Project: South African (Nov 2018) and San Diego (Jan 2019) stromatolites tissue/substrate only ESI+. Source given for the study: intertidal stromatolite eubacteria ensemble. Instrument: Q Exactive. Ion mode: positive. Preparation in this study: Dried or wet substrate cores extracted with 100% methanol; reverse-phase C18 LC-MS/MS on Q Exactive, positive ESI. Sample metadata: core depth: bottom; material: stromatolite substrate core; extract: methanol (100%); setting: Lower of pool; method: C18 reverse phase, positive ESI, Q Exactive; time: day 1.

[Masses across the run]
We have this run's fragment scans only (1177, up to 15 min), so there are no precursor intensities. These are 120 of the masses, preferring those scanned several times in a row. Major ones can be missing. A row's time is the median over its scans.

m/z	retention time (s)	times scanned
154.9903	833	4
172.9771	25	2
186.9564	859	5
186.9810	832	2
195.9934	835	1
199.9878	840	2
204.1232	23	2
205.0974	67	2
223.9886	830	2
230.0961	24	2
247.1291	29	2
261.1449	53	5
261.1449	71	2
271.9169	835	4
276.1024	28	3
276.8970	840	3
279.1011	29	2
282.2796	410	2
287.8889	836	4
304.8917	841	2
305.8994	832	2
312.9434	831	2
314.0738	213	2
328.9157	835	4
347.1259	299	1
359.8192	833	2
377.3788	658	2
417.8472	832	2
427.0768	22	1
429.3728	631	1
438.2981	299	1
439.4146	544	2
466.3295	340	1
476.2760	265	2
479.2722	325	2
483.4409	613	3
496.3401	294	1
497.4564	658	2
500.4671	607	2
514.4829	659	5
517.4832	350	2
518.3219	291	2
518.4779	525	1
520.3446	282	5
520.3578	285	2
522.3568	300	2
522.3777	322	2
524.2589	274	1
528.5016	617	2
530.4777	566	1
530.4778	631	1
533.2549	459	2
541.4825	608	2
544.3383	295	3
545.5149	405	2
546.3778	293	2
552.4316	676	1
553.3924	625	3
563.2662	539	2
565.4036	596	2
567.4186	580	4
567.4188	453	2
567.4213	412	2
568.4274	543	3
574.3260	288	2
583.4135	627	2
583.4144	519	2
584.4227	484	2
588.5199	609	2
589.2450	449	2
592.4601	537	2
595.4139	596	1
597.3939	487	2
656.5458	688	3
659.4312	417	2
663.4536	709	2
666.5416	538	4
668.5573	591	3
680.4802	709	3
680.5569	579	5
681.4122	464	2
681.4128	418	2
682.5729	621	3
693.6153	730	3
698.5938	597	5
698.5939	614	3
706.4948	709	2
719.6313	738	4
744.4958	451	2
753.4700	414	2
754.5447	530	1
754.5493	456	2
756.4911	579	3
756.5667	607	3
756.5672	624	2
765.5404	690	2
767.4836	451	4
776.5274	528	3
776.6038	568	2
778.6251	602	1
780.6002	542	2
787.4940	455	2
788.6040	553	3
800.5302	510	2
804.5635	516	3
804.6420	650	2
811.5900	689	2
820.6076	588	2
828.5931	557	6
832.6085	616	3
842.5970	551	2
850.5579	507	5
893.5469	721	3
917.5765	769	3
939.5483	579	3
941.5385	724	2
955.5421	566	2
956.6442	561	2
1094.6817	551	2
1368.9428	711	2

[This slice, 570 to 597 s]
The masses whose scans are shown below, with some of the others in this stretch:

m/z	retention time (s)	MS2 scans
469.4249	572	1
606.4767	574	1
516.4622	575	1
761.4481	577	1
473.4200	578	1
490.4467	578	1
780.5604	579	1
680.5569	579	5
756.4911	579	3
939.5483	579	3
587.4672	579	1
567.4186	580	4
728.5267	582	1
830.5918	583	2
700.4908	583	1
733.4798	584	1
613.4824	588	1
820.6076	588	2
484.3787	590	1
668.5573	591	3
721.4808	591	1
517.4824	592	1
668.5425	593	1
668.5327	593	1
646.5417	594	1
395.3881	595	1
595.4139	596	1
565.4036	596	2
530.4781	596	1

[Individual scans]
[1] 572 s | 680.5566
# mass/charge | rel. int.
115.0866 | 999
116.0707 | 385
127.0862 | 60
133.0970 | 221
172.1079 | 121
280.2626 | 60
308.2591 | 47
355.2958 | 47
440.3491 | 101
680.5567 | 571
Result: Ion formula probably C39H74N3O6+.
Peaks:
- 115.0866 C5H11N2O+
- 116.0707 C5H10NO2+
- 127.0862 C6H11N2O+
- 133.0970 C5H13N2O2+
- 172.1079 C7H14N3O2+
- 280.2626 C18H34NO+
- 308.2591 C19H34NO2+
- 355.2958 C20H39N2O3+
- 440.3491 C24H46N3O4+
- 680.5567 C39H74N3O6+ (precursor)

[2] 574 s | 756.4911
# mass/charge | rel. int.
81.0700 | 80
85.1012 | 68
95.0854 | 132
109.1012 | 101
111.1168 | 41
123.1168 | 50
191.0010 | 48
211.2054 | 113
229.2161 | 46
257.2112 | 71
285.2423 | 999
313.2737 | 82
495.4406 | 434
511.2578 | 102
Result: The fragments point to sulfoquinovosyldiacylglycerol: SQDG 14:0_14:0, C37H70O12S, [M+NH4]+.
Peaks:
- 81.0700 C6H9+
- 85.1012 C6H13+
- 95.0854 C7H11+
- 109.1012 C8H13+
- 111.1168 C8H15+
- 123.1168 C9H15+
- 191.0010 C6H7O5S+
- 211.2054 C14H27O+
- 229.2161 C14H29O2+
- 257.2112 C15H29O3+
- 285.2423 C17H33O3+
- 313.2737 C19H37O3+
- 495.4406 C31H59O4+
- 511.2578 C23H43O10S+

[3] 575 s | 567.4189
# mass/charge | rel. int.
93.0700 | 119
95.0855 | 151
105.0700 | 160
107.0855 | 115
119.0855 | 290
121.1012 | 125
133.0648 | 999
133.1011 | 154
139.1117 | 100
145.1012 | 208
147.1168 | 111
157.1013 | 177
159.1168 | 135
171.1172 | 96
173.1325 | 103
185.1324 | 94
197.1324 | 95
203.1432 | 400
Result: Likely formula C40H54O2 ([M+H]+, ion C40H55O2+). Likely class: Prenol lipids.
Chance of each structure for C40H54O2 [M+H]+:
- 3'-Hydroxyechinenone, CC(C=CC=C(C)C=CC1=C(C)CC(O)CC1(C)C)=CC=CC=C(C)C=CC=C(C)C=CC1=C(C)C(=O)CCC1(C)C 0.17
- 4'-hydroxyechinenone, CC(C=CC=C(C)C=CC1=C(C)C(=O)CCC1(C)C)=CC=CC=C(C)C=CC=C(C)C=CC1=C(C)C(O)CCC1(C)C 0.10
- CC(C=CC=C(C)C=CC1=C(C)C(=O)CCC1(C)C)=CC=CC=C(C)C=CC=C(C)C=CC1=C(C)CCC(O)C1(C)C 0.04
- other 0.69
Peaks:
- 93.0700 C7H9+
- 95.0855 C7H11+
- 105.0700 C8H9+
- 107.0855 C8H11+
- 119.0855 C9H11+
- 121.1012 C9H13+
- 133.0648 C9H9O+
- 133.1011 C10H13+
- 139.1117 C9H15O+
- 145.1012 C11H13+
- 147.1168 C11H15+
- 157.1013 C12H13+
- 159.1168 C12H15+
- 171.1172 C13H15+
- 173.1325 C13H17+
- 185.1324 C14H17+
- 197.1324 C15H17+
- 203.1432 C14H19O+

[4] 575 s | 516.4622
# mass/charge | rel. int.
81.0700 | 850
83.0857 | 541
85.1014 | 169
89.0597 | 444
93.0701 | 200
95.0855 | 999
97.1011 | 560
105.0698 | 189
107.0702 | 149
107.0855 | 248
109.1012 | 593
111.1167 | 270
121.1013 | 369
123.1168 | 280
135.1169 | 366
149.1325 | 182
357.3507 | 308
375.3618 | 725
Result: Likely formula C30H58O5 ([M+NH4]+, ion C30H62NO5+).
Peaks:
- 81.0700 C6H9+
- 83.0857 C6H11+
- 85.1014 C6H13+
- 93.0701 C7H9+
- 95.0855 C7H11+
- 97.1011 C7H13+
- 105.0698 C8H9+
- 107.0702 C4H11O3+
- 107.0855 C8H11+
- 109.1012 C8H13+
- 111.1167 C8H15+
- 121.1013 C9H13+
- 123.1168 C9H15+
- 135.1169 C10H15+
- 149.1325 C11H17+

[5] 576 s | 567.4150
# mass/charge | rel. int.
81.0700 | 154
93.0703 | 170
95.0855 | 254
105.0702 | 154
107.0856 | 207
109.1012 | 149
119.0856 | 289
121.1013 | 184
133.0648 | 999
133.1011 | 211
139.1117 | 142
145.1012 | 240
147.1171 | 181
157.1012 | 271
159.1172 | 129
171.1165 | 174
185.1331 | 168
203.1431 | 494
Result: C38H56NaO2+ fits the precursor's mass; [M+Na]+ of C38H56O2. Structure not assigned.
Peaks:
- 81.0700 C6H9+
- 93.0703 C7H9+
- 95.0855 C7H11+
- 105.0702 C8H9+
- 107.0856 C8H11+
- 109.1012 C8H13+
- 119.0856 C9H11+
- 121.1013 C9H13+
- 133.0648 C9H9O+
- 133.1011 C10H13+
- 139.1117 C9H15O+
- 145.1012 C11H13+
- 147.1171 C11H15+
- 157.1012 C12H13+
- 159.1172 C12H15+
- 171.1165 C13H15+
- 185.1331 C14H17+
- 203.1431 C14H19O+

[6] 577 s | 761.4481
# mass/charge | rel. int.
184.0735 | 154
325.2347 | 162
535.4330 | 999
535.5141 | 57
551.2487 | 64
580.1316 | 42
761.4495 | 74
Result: Comes out with scan 2, and the two masses fit one molecule, C37H70O12S, as [M+NH4]+ there and [M+Na]+ here. Likely the lipid SQDG 28:0 (C37H70O12S, [M+Na]+).
Peaks:
- 325.2347 C17H34NaO4+
- 551.2487 C23H44NaO11S+
- 761.4495 C37H70NaO12S+ (precursor)

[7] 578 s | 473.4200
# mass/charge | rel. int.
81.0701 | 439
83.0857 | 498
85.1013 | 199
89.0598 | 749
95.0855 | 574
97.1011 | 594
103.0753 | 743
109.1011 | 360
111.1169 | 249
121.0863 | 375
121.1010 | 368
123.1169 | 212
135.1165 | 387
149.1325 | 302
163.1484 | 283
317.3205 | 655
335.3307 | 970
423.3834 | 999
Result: Composition C28H57O5+; not identified further. Another ion of the same compound would help confirm this.
Peaks:
- 81.0701 C6H9+
- 83.0857 C6H11+
- 85.1013 C6H13+
- 95.0855 C7H11+
- 97.1011 C7H13+
- 103.0753 C5H11O2+
- 109.1011 C8H13+
- 111.1169 C8H15+
- 121.0863 C5H13O3+
- 121.1010 C9H13+
- 123.1169 C9H15+
- 135.1165 C10H15+
- 149.1325 C11H17+
- 163.1484 C12H19+
- 423.3834 C27H51O3+

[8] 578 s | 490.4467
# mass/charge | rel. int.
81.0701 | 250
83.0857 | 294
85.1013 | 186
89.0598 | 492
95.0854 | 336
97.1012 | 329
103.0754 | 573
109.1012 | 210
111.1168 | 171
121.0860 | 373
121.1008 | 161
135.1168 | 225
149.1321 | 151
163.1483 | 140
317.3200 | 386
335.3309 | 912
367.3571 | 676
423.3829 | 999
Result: Likely formula C28H56O5 ([M+NH4]+, ion C28H60NO5+).
Peaks:
- 81.0701 C6H9+
- 83.0857 C6H11+
- 85.1013 C6H13+
- 95.0854 C7H11+
- 97.1012 C7H13+
- 103.0754 C5H11O2+
- 109.1012 C8H13+
- 111.1168 C8H15+
- 121.0860 C5H13O3+
- 121.1008 C9H13+
- 135.1168 C10H15+
- 149.1321 C11H17+
- 163.1483 C12H19+
- 423.3829 C27H51O3+

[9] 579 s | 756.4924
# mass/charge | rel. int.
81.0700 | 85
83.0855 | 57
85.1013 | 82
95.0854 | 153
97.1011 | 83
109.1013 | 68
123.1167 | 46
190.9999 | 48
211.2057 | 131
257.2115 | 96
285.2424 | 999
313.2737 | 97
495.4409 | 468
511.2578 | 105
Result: Lipid: SQDG 14:0_14:0 (C37H70O12S, [M+NH4]+). The spectrum gives chain length, not branching or attachment site.
Peaks:
- 81.0700 C6H9+
- 83.0855 C6H11+
- 85.1013 C6H13+
- 95.0854 C7H11+
- 97.1011 C7H13+
- 109.1013 C8H13+
- 123.1167 C9H15+
- 211.2057 C14H27O+
- 257.2115 C15H29O3+
- 285.2424 C17H33O3+
- 313.2737 C19H37O3+
- 495.4409 C31H59O4+
- 511.2578 C23H43O10S+

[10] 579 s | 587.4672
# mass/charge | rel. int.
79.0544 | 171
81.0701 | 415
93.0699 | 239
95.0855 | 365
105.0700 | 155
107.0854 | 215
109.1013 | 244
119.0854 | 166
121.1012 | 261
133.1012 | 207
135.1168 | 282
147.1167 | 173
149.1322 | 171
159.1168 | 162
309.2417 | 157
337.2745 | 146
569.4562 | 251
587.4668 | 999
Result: Ion formula probably C37H63O5+. Likely class: Glycerolipids.
Peaks:
- 79.0544 C6H7+
- 81.0701 C6H9+
- 93.0699 C7H9+
- 95.0855 C7H11+
- 105.0700 C8H9+
- 107.0854 C8H11+
- 109.1013 C8H13+
- 119.0854 C9H11+
- 121.1012 C9H13+
- 133.1012 C10H13+
- 135.1168 C10H15+
- 147.1167 C11H15+
- 149.1322 C11H17+
- 159.1168 C12H15+
- 309.2417 C19H33O3+
- 337.2745 C21H37O3+
- 569.4562 C37H61O4+ loss of H2O
- 587.4668 C37H63O5+ (precursor)

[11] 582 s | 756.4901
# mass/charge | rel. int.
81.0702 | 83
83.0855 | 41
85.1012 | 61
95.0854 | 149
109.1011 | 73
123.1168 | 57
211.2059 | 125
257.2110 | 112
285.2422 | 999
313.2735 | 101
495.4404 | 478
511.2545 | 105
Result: Fragments are those of a sulfoquinovosyldiacylglycerol. Mass fits SQDG 14:0_14:0, C37H70O12S, as [M+NH4]+.
Peaks:
- 81.0702 C6H9+
- 83.0855 C6H11+
- 85.1012 C6H13+
- 95.0854 C7H11+
- 109.1011 C8H13+
- 123.1168 C9H15+
- 211.2059 C14H27O+
- 257.2110 C15H29O3+
- 285.2422 C17H33O3+
- 313.2735 C19H37O3+
- 495.4404 C31H59O4+

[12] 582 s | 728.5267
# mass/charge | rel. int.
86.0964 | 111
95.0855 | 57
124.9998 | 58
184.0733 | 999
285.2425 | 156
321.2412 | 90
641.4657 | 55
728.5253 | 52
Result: Lipid: PC 32:3 (C40H74NO8P, [M+H]+).
Peaks:
- 86.0964 C5H12N+
- 95.0855 C7H11+
- 124.9998 C2H6O4P+
- 184.0733 C5H15NO4P+
- 285.2425 C17H33O3+
- 321.2412 C20H33O3+
- 728.5253 C40H75NO8P+ (precursor)

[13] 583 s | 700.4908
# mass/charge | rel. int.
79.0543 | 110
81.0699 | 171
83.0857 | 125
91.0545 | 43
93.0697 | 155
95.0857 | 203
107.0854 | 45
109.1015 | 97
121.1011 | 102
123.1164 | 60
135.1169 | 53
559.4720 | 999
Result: [M+H]+ of PE 33:3, C38H70NO8P (rule-based lipid annotation).
Peaks:
- 79.0543 C6H7+
- 81.0699 C6H9+
- 83.0857 C6H11+
- 91.0545 C7H7+
- 93.0697 C7H9+
- 95.0857 C7H11+
- 107.0854 C8H11+
- 109.1015 C8H13+
- 121.1011 C9H13+
- 123.1164 C9H15+
- 135.1169 C10H15+
- 559.4720 C36H63O4+

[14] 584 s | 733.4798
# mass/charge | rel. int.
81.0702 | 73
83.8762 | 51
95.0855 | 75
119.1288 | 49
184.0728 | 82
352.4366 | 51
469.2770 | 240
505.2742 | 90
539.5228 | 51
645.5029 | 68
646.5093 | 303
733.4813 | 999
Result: Composition C40H71NaO8P+; not identified further. Another ion of the same compound would help confirm this.
Peaks:
- 81.0702 C6H9+
- 95.0855 C7H11+
- 733.4813 C40H71NaO8P+ (precursor)

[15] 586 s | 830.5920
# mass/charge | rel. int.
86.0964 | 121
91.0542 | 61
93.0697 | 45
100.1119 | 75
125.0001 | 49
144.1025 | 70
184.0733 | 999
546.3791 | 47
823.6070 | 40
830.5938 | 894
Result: Fragments with one fitting formula: 144.1025 C7H14NO2+, 100.1119 C6H14N+, 91.0542 C7H7+, 86.0964 C5H12N+.

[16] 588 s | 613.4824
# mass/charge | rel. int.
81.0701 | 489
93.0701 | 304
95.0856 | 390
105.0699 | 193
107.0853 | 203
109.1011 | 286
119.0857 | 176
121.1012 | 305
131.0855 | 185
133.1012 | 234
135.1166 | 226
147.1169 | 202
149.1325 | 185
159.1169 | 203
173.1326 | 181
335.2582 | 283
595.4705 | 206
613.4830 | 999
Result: Likely formula C39H64O5 ([M+H]+, ion C39H65O5+). Likely class: Glycerolipids.
Peaks:
- 81.0701 C6H9+
- 93.0701 C7H9+
- 95.0856 C7H11+
- 105.0699 C8H9+
- 107.0853 C8H11+
- 109.1011 C8H13+
- 119.0857 C9H11+
- 121.1012 C9H13+
- 131.0855 C10H11+
- 133.1012 C10H13+
- 135.1166 C10H15+
- 147.1169 C11H15+
- 149.1325 C11H17+
- 159.1169 C12H15+
- 173.1326 C13H17+
- 335.2582 C21H35O3+
- 595.4705 C39H63O4+ loss of H2O
- 613.4830 C39H65O5+ (precursor)

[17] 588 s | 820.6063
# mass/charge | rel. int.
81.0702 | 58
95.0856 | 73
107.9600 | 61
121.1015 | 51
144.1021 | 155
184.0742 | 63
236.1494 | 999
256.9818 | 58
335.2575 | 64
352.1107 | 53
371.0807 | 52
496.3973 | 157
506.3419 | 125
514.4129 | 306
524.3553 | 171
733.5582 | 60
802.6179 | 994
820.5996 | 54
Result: Fragments are those of a DGTS or DGTA betaine lipid. Mass fits DGTS 41:9, C51H81NO7, as [M+H]+.
Peaks:
- 81.0702 C6H9+
- 95.0856 C7H11+
- 121.1015 C9H13+
- 144.1021 C7H14NO2+
- 236.1494 C10H22NO5+
- 335.2575 C21H35O3+
- 496.3973 C29H54NO5+
- 506.3419 C33H46O4+•
- 514.4129 C29H56NO6+
- 820.5996 C51H82NO7+ (precursor)

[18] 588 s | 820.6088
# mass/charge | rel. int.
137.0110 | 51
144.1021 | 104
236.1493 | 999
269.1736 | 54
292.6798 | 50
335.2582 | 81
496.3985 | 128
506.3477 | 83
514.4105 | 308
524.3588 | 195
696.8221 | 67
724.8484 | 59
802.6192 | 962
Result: DGTS or DGTA betaine lipid; DGTS 41:9; C51H81NO7; [M+H]+.
Peaks:
- 144.1021 C7H14NO2+
- 236.1493 C10H22NO5+
- 269.1736 C15H25O4+
- 335.2582 C21H35O3+
- 496.3985 C29H54NO5+
- 506.3477 C29H48NO6+
- 514.4105 C29H56NO6+
- 524.3588 C29H50NO7+

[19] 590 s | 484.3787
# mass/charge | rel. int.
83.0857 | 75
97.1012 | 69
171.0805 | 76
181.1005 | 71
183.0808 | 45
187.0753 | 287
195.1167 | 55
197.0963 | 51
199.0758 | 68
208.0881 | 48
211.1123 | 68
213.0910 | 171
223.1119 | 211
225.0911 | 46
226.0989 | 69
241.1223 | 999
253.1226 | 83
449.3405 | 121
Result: Composition C31H50NO3+; not identified further. Likely class: Prenol lipids.
Peaks:
- 83.0857 C6H11+
- 97.1012 C7H13+
- 171.0805 C12H11O+
- 181.1005 C14H13+
- 183.0808 C13H11O+
- 187.0753 C12H11O2+
- 195.1167 C15H15+
- 197.0963 C14H13O+
- 199.0758 C13H11O2+
- 211.1123 C15H15O+
- 213.0910 C14H13O2+
- 223.1119 C16H15O+
- 225.0911 C15H13O2+
- 241.1223 C16H17O2+
- 253.1226 C17H17O2+
- 449.3405 C31H45O2+ loss of H2O + NH3

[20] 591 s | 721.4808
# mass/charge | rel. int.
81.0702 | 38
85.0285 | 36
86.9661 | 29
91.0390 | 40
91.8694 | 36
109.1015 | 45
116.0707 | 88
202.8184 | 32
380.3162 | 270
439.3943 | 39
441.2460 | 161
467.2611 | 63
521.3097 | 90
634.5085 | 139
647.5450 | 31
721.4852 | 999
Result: Fragments with one fitting formula: 116.0707 C5H10NO2+, 109.1015 C8H13+, 91.0390 C3H7O3+, 85.0285 C4H5O2+, 81.0702 C6H9+.

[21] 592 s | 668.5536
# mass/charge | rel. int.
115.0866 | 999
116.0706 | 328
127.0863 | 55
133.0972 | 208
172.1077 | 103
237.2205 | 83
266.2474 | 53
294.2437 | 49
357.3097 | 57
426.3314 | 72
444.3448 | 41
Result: Fragments with one fitting formula: 172.1077 C7H14N3O2+, 133.0972 C5H13N2O2+, 116.0706 C5H10NO2+, 115.0866 C5H11N2O+.

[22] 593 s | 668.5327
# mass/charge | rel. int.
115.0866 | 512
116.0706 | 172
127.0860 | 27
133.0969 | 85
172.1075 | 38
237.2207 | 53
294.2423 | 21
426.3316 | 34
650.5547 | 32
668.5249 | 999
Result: Fragments with one fitting formula: 172.1075 C7H14N3O2+, 133.0969 C5H13N2O2+, 116.0706 C5H10NO2+, 115.0866 C5H11N2O+.

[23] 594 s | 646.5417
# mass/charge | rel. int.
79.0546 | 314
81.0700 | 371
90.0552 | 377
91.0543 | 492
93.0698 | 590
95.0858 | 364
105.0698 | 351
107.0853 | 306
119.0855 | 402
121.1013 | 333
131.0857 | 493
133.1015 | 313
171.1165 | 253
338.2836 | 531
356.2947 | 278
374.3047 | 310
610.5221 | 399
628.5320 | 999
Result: A weak lead: Cer 40:5;O4, C40H71NO5, [M+H]+.
Peaks:
- 79.0546 C6H7+
- 81.0700 C6H9+
- 90.0552 C3H8NO2+
- 91.0543 C7H7+
- 93.0698 C7H9+
- 95.0858 C7H11+
- 105.0698 C8H9+
- 107.0853 C8H11+
- 119.0855 C9H11+
- 121.1013 C9H13+
- 131.0857 C10H11+
- 133.1015 C10H13+
- 171.1165 C13H15+
- 338.2836 C24H36N+
- 356.2947 C24H38NO+
- 374.3047 C24H40NO2+
- 610.5221 C40H68NO3+ loss of 2 H2O
- 628.5320 C40H70NO4+ loss of H2O

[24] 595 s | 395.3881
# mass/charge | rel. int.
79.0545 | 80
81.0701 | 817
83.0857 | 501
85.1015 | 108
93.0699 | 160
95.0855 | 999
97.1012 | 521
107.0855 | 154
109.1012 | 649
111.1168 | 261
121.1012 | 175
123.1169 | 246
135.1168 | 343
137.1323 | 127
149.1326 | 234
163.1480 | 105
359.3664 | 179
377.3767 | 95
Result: Composition C26H51O2+; not identified further.
Peaks:
- 79.0545 C6H7+
- 81.0701 C6H9+
- 83.0857 C6H11+
- 85.1015 C6H13+
- 93.0699 C7H9+
- 95.0855 C7H11+
- 97.1012 C7H13+
- 107.0855 C8H11+
- 109.1012 C8H13+
- 111.1168 C8H15+
- 121.1012 C9H13+
- 123.1169 C9H15+
- 135.1168 C10H15+
- 137.1323 C10H17+
- 149.1326 C11H17+
- 163.1480 C12H19+
- 359.3664 C26H47+ loss of 2 H2O
- 377.3767 C26H49O+ loss of H2O

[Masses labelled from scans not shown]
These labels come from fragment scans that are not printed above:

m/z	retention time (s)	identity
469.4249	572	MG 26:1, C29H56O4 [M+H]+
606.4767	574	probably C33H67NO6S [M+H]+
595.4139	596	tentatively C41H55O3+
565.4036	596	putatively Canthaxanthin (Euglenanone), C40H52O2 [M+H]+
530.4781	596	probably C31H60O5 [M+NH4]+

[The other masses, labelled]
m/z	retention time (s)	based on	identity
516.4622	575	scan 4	probably C30H58O5 [M+NH4]+
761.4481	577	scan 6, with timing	probably [M+Na]+ of the molecule that gives 756.4911 (SQDG 14:0_14:0)
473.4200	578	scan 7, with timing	probably [M+H]+ of the molecule that gives 490.4467 (C28H56O5)
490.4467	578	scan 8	probably C28H56O5 [M+NH4]+
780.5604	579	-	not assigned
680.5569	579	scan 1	tentatively C39H74N3O6+
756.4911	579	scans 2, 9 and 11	SQDG 14:0_14:0, C37H70O12S [M+NH4]+
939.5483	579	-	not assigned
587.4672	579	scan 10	tentatively C37H63O5+
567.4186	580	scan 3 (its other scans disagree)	probably C40H54O2 [M+H]+
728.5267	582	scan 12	PC 32:3, C40H74NO8P [M+H]+
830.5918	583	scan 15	not assigned
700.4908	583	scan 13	PE 33:3, C38H70NO8P [M+H]+
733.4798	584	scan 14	probably C40H71NaO8P+
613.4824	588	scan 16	probably C39H64O5 [M+H]+
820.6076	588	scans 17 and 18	DGTS 41:9, C51H81NO7 [M+H]+
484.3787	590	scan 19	C31H50NO3+
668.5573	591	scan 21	not assigned
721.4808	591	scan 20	not assigned
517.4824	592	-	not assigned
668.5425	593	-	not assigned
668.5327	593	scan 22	not assigned
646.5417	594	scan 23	tentatively Cer 40:5;O4, C40H71NO5 [M+H]+
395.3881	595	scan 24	C26H51O2+

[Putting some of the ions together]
- At 578 s, 2 masses probably come from one molecule, C28H56O5: 490.4467 [M+NH4]+ and 473.4200 [M+H]+.
- At 579 s, 2 masses probably come from one molecule, SQDG 14:0_14:0 (C37H70O12S): 756.4911 [M+NH4]+ and 761.4481 [M+Na]+.